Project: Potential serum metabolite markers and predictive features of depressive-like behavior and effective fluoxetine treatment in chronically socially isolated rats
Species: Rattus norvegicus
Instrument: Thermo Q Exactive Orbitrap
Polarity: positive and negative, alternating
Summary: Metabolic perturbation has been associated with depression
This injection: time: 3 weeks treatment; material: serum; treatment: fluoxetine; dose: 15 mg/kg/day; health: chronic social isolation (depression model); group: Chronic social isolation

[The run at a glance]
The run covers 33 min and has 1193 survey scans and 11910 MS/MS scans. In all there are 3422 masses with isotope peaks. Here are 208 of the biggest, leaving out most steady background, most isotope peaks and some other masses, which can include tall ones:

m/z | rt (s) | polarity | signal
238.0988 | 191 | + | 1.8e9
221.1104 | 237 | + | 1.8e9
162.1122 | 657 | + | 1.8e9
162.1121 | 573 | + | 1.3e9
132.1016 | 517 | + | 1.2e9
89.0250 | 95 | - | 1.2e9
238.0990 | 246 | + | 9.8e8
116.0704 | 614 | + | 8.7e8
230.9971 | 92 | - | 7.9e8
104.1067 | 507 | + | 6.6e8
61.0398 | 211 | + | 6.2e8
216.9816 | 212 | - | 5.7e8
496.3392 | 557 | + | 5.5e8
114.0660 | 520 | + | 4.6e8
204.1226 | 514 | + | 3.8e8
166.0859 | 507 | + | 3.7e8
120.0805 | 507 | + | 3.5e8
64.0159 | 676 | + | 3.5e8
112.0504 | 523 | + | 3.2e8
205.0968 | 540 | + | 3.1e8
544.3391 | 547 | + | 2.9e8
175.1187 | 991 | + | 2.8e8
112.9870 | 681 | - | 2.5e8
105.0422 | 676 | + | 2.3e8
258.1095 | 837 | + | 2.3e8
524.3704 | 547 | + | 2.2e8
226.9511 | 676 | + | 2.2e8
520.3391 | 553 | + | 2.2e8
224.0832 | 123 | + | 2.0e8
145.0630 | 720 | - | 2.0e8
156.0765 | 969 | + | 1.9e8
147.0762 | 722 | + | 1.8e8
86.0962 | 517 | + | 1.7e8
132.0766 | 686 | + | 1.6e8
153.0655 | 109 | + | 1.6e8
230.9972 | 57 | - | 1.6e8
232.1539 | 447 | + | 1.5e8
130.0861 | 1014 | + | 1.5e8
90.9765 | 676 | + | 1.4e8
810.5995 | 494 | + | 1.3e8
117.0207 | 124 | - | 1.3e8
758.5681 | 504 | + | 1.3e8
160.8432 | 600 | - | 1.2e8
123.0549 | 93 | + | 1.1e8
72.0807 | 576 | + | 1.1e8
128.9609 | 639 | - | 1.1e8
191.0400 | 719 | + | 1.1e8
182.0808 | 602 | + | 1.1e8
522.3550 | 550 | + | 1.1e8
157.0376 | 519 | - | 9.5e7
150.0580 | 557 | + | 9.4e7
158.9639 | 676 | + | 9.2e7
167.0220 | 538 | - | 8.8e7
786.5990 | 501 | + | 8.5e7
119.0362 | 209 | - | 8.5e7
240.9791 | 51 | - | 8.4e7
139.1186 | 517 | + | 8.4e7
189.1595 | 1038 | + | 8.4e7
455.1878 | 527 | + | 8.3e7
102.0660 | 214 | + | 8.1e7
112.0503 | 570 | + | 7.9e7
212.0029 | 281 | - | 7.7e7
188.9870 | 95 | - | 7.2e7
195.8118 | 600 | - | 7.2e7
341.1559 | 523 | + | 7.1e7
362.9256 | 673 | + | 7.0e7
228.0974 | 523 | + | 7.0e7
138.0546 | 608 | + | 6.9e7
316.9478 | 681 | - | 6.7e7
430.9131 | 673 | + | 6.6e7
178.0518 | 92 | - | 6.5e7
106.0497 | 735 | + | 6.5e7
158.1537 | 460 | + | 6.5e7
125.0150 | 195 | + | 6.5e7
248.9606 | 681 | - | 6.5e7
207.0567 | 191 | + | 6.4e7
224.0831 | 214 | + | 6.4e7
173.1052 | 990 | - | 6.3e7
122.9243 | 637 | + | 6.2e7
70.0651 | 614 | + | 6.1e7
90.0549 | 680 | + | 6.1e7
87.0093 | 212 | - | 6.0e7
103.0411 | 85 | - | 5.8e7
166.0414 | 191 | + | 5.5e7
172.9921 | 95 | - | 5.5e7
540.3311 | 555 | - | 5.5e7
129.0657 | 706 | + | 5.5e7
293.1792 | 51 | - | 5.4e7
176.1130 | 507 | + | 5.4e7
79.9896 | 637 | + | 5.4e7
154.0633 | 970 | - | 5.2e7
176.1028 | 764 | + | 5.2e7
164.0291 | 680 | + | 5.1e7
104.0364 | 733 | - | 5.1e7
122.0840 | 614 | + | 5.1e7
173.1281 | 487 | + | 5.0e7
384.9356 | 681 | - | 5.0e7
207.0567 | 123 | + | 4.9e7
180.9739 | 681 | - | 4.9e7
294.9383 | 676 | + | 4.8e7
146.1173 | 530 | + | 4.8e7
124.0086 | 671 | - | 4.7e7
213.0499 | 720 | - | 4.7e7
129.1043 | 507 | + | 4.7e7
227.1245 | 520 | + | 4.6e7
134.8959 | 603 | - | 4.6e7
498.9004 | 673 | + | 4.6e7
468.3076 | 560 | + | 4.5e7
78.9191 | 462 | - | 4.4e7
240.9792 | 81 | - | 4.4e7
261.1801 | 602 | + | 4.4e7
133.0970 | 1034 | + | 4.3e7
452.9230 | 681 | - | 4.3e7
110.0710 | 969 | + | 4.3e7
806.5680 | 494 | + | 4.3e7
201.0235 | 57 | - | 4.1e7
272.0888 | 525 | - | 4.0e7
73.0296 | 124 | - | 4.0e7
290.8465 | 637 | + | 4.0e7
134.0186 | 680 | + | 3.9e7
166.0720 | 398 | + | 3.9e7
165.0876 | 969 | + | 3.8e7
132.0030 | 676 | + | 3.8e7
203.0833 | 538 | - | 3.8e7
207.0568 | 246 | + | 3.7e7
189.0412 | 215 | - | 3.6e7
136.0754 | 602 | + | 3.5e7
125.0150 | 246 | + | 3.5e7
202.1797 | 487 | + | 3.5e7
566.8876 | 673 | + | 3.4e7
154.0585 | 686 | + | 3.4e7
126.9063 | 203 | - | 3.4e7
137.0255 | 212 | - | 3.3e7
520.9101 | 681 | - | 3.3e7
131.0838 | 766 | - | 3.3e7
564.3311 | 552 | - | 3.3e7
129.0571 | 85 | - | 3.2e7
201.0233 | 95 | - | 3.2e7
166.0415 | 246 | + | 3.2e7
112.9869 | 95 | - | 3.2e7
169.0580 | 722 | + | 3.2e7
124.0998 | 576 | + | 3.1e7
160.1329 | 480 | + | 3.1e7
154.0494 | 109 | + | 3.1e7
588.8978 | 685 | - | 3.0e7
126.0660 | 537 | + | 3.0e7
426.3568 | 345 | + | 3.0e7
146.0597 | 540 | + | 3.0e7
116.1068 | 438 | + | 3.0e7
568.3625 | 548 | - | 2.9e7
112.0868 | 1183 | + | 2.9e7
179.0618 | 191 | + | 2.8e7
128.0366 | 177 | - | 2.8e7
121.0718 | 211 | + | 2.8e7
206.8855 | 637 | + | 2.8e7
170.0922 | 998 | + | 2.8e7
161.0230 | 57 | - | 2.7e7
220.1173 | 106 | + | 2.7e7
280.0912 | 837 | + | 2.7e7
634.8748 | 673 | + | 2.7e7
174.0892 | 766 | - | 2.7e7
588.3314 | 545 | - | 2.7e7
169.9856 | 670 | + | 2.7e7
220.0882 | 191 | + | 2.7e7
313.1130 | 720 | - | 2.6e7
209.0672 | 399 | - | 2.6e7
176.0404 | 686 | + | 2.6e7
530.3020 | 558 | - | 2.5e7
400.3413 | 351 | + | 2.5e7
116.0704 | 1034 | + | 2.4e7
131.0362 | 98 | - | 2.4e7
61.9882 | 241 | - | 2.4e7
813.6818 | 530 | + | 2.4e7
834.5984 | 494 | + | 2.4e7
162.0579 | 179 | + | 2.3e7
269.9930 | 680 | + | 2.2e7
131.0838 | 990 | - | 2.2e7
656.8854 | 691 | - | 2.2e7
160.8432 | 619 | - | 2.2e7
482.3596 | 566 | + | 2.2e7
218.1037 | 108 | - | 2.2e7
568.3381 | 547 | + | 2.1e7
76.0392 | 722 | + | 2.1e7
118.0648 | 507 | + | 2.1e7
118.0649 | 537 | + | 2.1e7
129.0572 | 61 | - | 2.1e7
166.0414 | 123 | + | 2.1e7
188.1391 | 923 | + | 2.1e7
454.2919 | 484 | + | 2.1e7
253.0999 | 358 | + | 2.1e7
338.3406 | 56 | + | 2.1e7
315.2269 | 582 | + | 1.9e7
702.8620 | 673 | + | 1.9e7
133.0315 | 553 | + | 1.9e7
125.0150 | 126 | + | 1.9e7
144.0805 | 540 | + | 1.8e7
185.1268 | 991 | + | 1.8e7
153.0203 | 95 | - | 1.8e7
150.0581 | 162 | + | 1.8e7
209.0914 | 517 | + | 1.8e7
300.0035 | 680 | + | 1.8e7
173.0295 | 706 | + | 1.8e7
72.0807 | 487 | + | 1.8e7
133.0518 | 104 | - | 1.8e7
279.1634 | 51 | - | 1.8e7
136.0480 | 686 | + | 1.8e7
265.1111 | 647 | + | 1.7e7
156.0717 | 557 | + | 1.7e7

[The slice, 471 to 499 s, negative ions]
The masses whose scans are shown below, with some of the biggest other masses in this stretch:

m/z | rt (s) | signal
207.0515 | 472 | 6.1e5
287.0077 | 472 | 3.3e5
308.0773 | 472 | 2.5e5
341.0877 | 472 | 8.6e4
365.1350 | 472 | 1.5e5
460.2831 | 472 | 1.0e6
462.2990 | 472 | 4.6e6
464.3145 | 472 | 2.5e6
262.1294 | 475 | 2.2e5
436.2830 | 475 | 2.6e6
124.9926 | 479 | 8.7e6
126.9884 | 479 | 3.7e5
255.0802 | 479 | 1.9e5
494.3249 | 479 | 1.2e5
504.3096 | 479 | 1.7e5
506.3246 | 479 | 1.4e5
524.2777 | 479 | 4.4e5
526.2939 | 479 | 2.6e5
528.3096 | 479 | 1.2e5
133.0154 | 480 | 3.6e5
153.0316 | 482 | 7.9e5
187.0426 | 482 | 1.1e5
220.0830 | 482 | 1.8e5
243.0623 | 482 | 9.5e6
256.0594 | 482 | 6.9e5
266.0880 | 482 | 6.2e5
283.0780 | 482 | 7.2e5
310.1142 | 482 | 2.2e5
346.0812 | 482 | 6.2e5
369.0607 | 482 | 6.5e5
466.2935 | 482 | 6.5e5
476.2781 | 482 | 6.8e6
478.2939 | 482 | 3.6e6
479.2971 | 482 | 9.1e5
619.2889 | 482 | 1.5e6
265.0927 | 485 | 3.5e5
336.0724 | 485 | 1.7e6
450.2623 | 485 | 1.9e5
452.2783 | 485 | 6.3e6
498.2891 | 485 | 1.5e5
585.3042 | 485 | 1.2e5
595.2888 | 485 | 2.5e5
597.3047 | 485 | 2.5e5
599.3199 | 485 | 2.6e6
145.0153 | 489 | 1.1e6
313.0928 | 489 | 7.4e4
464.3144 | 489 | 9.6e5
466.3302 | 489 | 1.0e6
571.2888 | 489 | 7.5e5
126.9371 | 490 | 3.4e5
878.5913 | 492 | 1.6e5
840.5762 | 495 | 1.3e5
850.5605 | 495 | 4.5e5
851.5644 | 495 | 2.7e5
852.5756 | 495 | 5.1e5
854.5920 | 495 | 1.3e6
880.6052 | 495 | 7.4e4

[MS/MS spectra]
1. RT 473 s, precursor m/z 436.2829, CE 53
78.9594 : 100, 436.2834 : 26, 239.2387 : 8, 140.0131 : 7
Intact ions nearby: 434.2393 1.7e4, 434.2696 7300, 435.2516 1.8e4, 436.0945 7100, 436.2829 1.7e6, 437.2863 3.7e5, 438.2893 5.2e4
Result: C21H43NO6P-; most likely C21H44NO6P as [M-H]-. No structure assigned. Confidence 1.00.
Annotated peaks: 436.2834: C21H43NO6P- precursor; 239.2387: C16H31O- (loss of C5H12NO5P); 140.0131: C2H7NO4P-; 78.9594: O3P-

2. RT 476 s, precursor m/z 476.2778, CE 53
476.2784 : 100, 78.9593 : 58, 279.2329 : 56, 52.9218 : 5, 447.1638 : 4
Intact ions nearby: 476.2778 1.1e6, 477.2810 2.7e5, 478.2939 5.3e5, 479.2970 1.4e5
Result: A weak lead: LPE 18:2, C23H44NO7P, [M-H]-. Confidence 0.52.
Annotated peaks: 476.2784: C23H43NO7P- precursor; 279.2329: C18H31O2- (loss of C5H12NO5P); 78.9593: O3P-

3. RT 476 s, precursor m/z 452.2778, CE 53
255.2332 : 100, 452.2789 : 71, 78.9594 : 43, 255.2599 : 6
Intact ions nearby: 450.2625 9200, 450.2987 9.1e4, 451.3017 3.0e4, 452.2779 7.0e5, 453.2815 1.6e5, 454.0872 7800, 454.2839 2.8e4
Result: Likely the lipid LPE 16:0 (C21H44NO7P, [M-H]-). Confidence 0.81.
Annotated peaks: 452.2789: C21H43NO7P- precursor; 255.2332: C16H31O2- (loss of C5H12NO5P); 78.9594: O3P-

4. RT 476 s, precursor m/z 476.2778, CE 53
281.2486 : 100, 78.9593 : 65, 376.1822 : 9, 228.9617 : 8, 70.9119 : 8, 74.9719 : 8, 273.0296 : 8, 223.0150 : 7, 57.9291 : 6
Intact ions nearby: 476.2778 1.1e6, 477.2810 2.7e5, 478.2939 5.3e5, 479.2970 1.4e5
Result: Likely the lipid LPE 18:2 (C23H44NO7P, [M-H]-). This scan alone may not settle the call. Confidence 0.76.
Annotated peaks: 281.2486: C18H33O2- (loss of C5H10NO5P); 78.9593: O3P-

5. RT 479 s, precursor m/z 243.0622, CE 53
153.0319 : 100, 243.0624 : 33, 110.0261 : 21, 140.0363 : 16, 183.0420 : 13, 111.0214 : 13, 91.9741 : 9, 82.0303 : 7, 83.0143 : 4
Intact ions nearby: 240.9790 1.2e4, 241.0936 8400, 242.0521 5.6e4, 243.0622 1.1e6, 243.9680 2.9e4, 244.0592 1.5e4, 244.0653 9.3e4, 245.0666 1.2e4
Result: Composition C9H11N2O6-; not identified further. Confidence 1.00.
Annotated peaks: 243.0624: C9H11N2O6- precursor; 183.0420: C7H7N2O4- (loss of C2H4O2); 153.0319: C6H5N2O3- (loss of C3H6O3); 140.0363: C6H6NO3- (loss of C3H5NO3); 83.0143: C4H3O2- (loss of C5H8N2O4); 82.0303: C4H4NO- (loss of C5H7NO5)

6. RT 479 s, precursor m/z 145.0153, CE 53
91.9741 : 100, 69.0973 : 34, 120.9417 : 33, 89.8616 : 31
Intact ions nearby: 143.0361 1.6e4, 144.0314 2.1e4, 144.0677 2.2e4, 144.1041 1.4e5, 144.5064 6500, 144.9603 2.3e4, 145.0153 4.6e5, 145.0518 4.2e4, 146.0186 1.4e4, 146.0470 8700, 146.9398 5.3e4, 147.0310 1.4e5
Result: Likely inorganic or metal-containing ion. Confidence 0.65.

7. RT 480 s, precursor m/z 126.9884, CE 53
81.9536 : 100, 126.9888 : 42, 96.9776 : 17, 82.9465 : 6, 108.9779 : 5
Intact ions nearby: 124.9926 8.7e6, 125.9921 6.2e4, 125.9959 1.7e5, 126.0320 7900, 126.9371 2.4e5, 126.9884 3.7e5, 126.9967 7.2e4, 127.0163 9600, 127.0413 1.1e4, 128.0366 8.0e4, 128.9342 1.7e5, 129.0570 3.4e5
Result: Likely inorganic or metal-containing ion. Confidence 0.80.

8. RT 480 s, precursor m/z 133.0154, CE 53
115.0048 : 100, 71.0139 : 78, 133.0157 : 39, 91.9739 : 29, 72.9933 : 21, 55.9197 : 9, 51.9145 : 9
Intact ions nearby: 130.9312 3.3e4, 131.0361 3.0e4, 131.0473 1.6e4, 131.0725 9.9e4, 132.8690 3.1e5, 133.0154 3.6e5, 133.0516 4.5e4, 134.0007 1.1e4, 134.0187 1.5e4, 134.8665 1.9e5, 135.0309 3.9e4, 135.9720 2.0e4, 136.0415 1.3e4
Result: Neutral losses: H2O to 115.0048. The spectrum may be mixed.

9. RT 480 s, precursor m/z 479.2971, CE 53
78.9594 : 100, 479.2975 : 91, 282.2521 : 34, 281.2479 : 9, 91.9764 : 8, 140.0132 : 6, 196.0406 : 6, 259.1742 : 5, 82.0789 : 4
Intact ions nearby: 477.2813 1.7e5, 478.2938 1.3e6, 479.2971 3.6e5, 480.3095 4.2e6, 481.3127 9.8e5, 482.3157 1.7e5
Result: A weak lead: LPE 18:1, C23H46NO7P, [M-H]-. What was isolated is the M+1 isotope of that ion. Confidence 0.66.

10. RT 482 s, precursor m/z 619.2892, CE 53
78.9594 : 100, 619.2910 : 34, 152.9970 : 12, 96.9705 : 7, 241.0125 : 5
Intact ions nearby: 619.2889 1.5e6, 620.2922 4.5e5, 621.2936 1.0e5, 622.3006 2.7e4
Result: A weak lead: LPI 20:4, C29H49O12P, [M-H]-. Confidence 0.56.
Annotated peaks: 619.2910: C29H48O12P- precursor; 241.0125: C6H10O8P-; 152.9970: C3H6O5P-; 96.9705: H2O4P-; 78.9594: O3P-

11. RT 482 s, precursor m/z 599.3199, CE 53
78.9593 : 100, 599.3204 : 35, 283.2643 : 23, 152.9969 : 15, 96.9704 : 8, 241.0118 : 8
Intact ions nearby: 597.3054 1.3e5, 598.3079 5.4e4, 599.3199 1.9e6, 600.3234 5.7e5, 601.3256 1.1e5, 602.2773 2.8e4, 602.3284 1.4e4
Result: Level 3: LPI 18:0 | C27H53O12P | [M-H]-. Branching and the place of the chain on the backbone are not determined.
Annotated peaks: 599.3204: C27H52O12P- precursor; 283.2643: C18H35O2-; 241.0118: C6H10O8P-; 152.9969: C3H6O5P-; 96.9704: H2O4P-; 78.9593: O3P-

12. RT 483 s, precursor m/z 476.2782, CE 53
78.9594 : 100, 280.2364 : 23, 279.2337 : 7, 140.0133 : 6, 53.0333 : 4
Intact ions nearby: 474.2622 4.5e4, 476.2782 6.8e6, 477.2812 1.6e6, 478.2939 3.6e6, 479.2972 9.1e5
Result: Likely the lipid LPE 18:2 (C23H44NO7P, [M-H]-). This scan alone may not settle the call. Confidence 0.76.
Annotated peaks: 279.2337: C18H31O2- (loss of C5H12NO5P); 78.9594: O3P-

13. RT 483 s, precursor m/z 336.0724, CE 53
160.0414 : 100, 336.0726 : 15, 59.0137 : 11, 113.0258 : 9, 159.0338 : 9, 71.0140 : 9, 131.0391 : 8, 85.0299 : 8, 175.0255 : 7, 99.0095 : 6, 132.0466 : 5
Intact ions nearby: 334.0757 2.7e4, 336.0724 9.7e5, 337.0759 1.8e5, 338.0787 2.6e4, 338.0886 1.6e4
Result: C15H14NO8-; most likely C15H15NO8 as [M-H]-. No structure assigned. Confidence 0.94. Class: Organooxygen compounds.
Annotated peaks: 336.0726: C15H14NO8- precursor; 175.0255: C6H7O6- (loss of C9H7NO2); 160.0414: C9H6NO2- (loss of C6H8O6); 132.0466: C8H6NO-; 99.0095: C4H3O3-; 85.0299: C4H5O2-; 71.0140: C3H3O2-; 59.0137: C2H3O2-

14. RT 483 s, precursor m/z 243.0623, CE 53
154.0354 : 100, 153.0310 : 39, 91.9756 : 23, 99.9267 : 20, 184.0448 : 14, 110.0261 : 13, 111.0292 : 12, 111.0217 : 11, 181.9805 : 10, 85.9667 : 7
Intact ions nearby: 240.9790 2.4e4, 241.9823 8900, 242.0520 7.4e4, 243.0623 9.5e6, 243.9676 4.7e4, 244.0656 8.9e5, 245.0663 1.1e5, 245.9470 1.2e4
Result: Likely Pseudouridine, O=c1[nH]cc(C2OC(CO)C(O)C2O)c(=O)[nH]1 (C9H12N2O6, [M-H]-). This scan alone may not settle the call. Confidence 0.86.
Possible structures for C9H12N2O6 [M-H]- (probability): Pseudouridine, O=c1[nH]cc(C2OC(CO)C(O)C2O)c(=O)[nH]1 86%; other 14%
Annotated peaks: 154.0354: C3H8NO6- (loss of C6H3N); 153.0310: C6H5N2O3- (loss of C3H6O3); 110.0261: C5H4NO2- (loss of C4H7NO4)

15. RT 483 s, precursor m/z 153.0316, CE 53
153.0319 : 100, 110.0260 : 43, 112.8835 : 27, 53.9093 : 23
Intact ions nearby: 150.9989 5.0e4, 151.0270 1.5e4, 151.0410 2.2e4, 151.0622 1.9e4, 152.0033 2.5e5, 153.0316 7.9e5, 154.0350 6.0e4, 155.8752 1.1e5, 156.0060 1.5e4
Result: Comes out with scan 14, which has this ion among its fragments, so it may be a piece formed before the scan. From this scan alone: Likely inorganic or metal-containing ion. This scan alone may not settle the call. Confidence 0.78.

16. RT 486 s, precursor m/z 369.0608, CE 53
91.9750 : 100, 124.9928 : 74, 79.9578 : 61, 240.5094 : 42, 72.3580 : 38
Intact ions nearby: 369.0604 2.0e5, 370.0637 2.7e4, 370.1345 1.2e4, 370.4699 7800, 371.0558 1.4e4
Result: Likely inorganic or metal-containing ion. This scan alone may not settle the call. Confidence 0.78.

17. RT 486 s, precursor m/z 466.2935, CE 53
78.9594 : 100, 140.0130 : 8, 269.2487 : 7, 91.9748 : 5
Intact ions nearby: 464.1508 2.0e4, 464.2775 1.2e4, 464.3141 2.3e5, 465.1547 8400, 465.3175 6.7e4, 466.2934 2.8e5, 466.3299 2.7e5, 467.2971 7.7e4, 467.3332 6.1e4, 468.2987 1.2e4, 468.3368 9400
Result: C22H45NO7P-; most likely C22H46NO7P as [M-H]-. No structure assigned. Confidence 0.78. Class: Glycerophospholipids.
Annotated peaks: 269.2487: C17H33O2- (loss of C5H12NO5P); 140.0130: C2H7NO4P-; 78.9594: O3P-

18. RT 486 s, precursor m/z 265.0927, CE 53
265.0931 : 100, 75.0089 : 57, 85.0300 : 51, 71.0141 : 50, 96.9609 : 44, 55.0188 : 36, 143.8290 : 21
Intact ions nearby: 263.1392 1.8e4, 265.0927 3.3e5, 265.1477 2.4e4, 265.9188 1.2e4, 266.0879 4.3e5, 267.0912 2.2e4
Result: C10H17O8-; most likely C10H18O8 as [M-H]-. No structure assigned. Confidence 0.95.
Annotated peaks: 265.0931: C10H17O8- precursor; 85.0300: C4H5O2- (loss of C6H12O6); 75.0089: C2H3O3- (loss of C8H14O5); 71.0141: C3H3O2- (loss of C7H14O6); 55.0188: C3H3O-

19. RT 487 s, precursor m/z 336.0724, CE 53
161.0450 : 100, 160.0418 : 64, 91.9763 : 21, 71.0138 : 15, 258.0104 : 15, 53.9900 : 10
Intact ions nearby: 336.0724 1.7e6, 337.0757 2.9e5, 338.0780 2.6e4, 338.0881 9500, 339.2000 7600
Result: Composition C15H14NO8-; not identified further. This scan alone may not settle the call.

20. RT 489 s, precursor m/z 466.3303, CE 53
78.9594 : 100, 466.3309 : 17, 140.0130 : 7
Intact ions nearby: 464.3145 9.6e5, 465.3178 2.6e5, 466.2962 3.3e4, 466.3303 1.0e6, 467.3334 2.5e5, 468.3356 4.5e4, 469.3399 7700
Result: A weak lead: LPE O-18:0, C23H50NO6P, [M-H]-. Confidence 0.67.
Annotated peaks: 466.3309: C23H49NO6P- precursor; 140.0130: C2H7NO4P-; 78.9594: O3P-

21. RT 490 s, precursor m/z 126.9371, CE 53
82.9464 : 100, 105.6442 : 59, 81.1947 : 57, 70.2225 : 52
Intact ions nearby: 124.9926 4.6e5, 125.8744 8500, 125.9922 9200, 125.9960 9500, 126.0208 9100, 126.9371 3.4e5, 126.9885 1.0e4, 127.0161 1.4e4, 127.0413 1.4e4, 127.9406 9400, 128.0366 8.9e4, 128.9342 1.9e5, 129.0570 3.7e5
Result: Likely inorganic or metal-containing ion. This scan alone may not settle the call. Confidence 0.78.

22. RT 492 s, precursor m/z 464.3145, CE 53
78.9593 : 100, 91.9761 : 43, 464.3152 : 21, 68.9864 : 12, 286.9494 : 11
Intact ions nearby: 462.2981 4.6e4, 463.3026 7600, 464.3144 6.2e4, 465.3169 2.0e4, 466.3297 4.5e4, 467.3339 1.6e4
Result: Likely the lipid LPE O-18:1 (C23H48NO6P, [M-H]-). This scan alone may not settle the call. Confidence 0.75.
Annotated peaks: 464.3152: C23H47NO6P- precursor; 78.9593: O3P-

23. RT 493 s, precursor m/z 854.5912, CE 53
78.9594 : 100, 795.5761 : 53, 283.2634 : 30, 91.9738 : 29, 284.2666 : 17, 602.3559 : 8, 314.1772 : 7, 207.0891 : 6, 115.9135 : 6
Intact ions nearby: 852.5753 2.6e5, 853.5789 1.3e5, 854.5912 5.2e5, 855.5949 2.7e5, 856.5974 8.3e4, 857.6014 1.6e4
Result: Ion formula probably C47H85NO10P-. This scan alone may not settle the call.

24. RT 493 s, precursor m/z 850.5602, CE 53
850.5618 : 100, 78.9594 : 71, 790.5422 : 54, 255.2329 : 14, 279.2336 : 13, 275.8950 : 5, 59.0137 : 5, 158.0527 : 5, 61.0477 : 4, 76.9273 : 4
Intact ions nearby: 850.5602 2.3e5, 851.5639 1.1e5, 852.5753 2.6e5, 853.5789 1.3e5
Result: Neutral losses: C2H4O2 to 790.5422.

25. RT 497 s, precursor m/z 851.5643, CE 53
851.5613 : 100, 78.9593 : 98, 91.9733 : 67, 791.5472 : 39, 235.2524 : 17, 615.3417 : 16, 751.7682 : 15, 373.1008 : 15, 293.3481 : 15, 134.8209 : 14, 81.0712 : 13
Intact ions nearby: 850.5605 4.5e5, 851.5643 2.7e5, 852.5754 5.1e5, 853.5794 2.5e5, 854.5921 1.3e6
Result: Neutral losses: C2H4O2 to 791.5472.

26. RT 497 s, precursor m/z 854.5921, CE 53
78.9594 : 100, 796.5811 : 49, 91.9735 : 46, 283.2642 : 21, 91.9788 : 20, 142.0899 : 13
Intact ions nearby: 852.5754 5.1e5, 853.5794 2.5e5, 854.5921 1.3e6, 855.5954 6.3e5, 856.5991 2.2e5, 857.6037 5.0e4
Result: Ion formula probably C47H85NO10P-. This scan alone may not settle the call.

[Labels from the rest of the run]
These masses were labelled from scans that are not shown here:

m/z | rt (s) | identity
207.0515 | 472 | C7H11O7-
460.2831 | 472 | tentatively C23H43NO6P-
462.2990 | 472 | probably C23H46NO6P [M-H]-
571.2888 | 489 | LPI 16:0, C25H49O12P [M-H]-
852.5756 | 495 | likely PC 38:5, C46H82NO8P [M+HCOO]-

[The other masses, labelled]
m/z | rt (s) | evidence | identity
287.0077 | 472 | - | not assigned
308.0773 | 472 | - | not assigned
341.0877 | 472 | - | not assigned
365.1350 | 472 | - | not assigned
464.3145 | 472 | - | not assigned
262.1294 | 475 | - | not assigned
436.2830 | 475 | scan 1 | probably C21H44NO6P [M-H]-
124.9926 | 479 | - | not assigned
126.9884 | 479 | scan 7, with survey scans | probably an isotope peak of 124.9926
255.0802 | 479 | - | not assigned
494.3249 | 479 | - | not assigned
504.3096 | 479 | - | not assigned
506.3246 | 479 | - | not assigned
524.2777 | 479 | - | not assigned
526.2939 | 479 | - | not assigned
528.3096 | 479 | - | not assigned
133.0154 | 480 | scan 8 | not assigned
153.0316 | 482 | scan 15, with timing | probably an in-source fragment of the molecule that gives 243.0623 (likely Pseudouridine)
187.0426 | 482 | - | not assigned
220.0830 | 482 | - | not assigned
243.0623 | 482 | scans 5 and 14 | likely Pseudouridine, C9H12N2O6 [M-H]-
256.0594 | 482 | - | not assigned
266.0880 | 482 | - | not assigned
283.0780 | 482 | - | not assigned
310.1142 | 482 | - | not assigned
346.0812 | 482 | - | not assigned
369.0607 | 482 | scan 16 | probably an inorganic or metal-containing ion
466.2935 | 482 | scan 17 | probably C22H46NO7P [M-H]-
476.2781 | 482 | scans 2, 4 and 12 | likely LPE 18:2, C23H44NO7P [M-H]-
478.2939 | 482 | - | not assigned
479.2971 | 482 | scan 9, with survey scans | probably an isotope peak of 478.2939
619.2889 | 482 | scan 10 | tentatively LPI 20:4, C29H49O12P [M-H]-
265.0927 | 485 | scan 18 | probably C10H18O8 [M-H]-
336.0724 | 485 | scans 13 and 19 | probably C15H15NO8 [M-H]-
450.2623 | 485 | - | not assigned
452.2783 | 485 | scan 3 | likely LPE 16:0, C21H44NO7P [M-H]-
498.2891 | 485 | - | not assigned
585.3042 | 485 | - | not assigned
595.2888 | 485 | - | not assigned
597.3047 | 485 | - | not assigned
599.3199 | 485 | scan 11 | LPI 18:0, C27H53O12P [M-H]-
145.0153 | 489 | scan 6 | probably an inorganic or metal-containing ion
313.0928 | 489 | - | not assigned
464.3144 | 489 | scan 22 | likely LPE O-18:1, C23H48NO6P [M-H]-
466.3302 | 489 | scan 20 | tentatively LPE O-18:0, C23H50NO6P [M-H]-
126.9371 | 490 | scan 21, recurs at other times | probably an inorganic or metal-containing ion (perhaps background, or a peak's tail)
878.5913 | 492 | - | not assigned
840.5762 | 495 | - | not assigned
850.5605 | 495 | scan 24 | not assigned
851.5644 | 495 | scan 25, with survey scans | probably an isotope peak of 850.5605
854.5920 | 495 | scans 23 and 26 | tentatively C47H85NO10P-
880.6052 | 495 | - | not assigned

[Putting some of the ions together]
- At 482 s, 2 masses probably come from one molecule, likely Pseudouridine (C9H12N2O6): 243.0623 [M-H]- and 153.0316 fragment.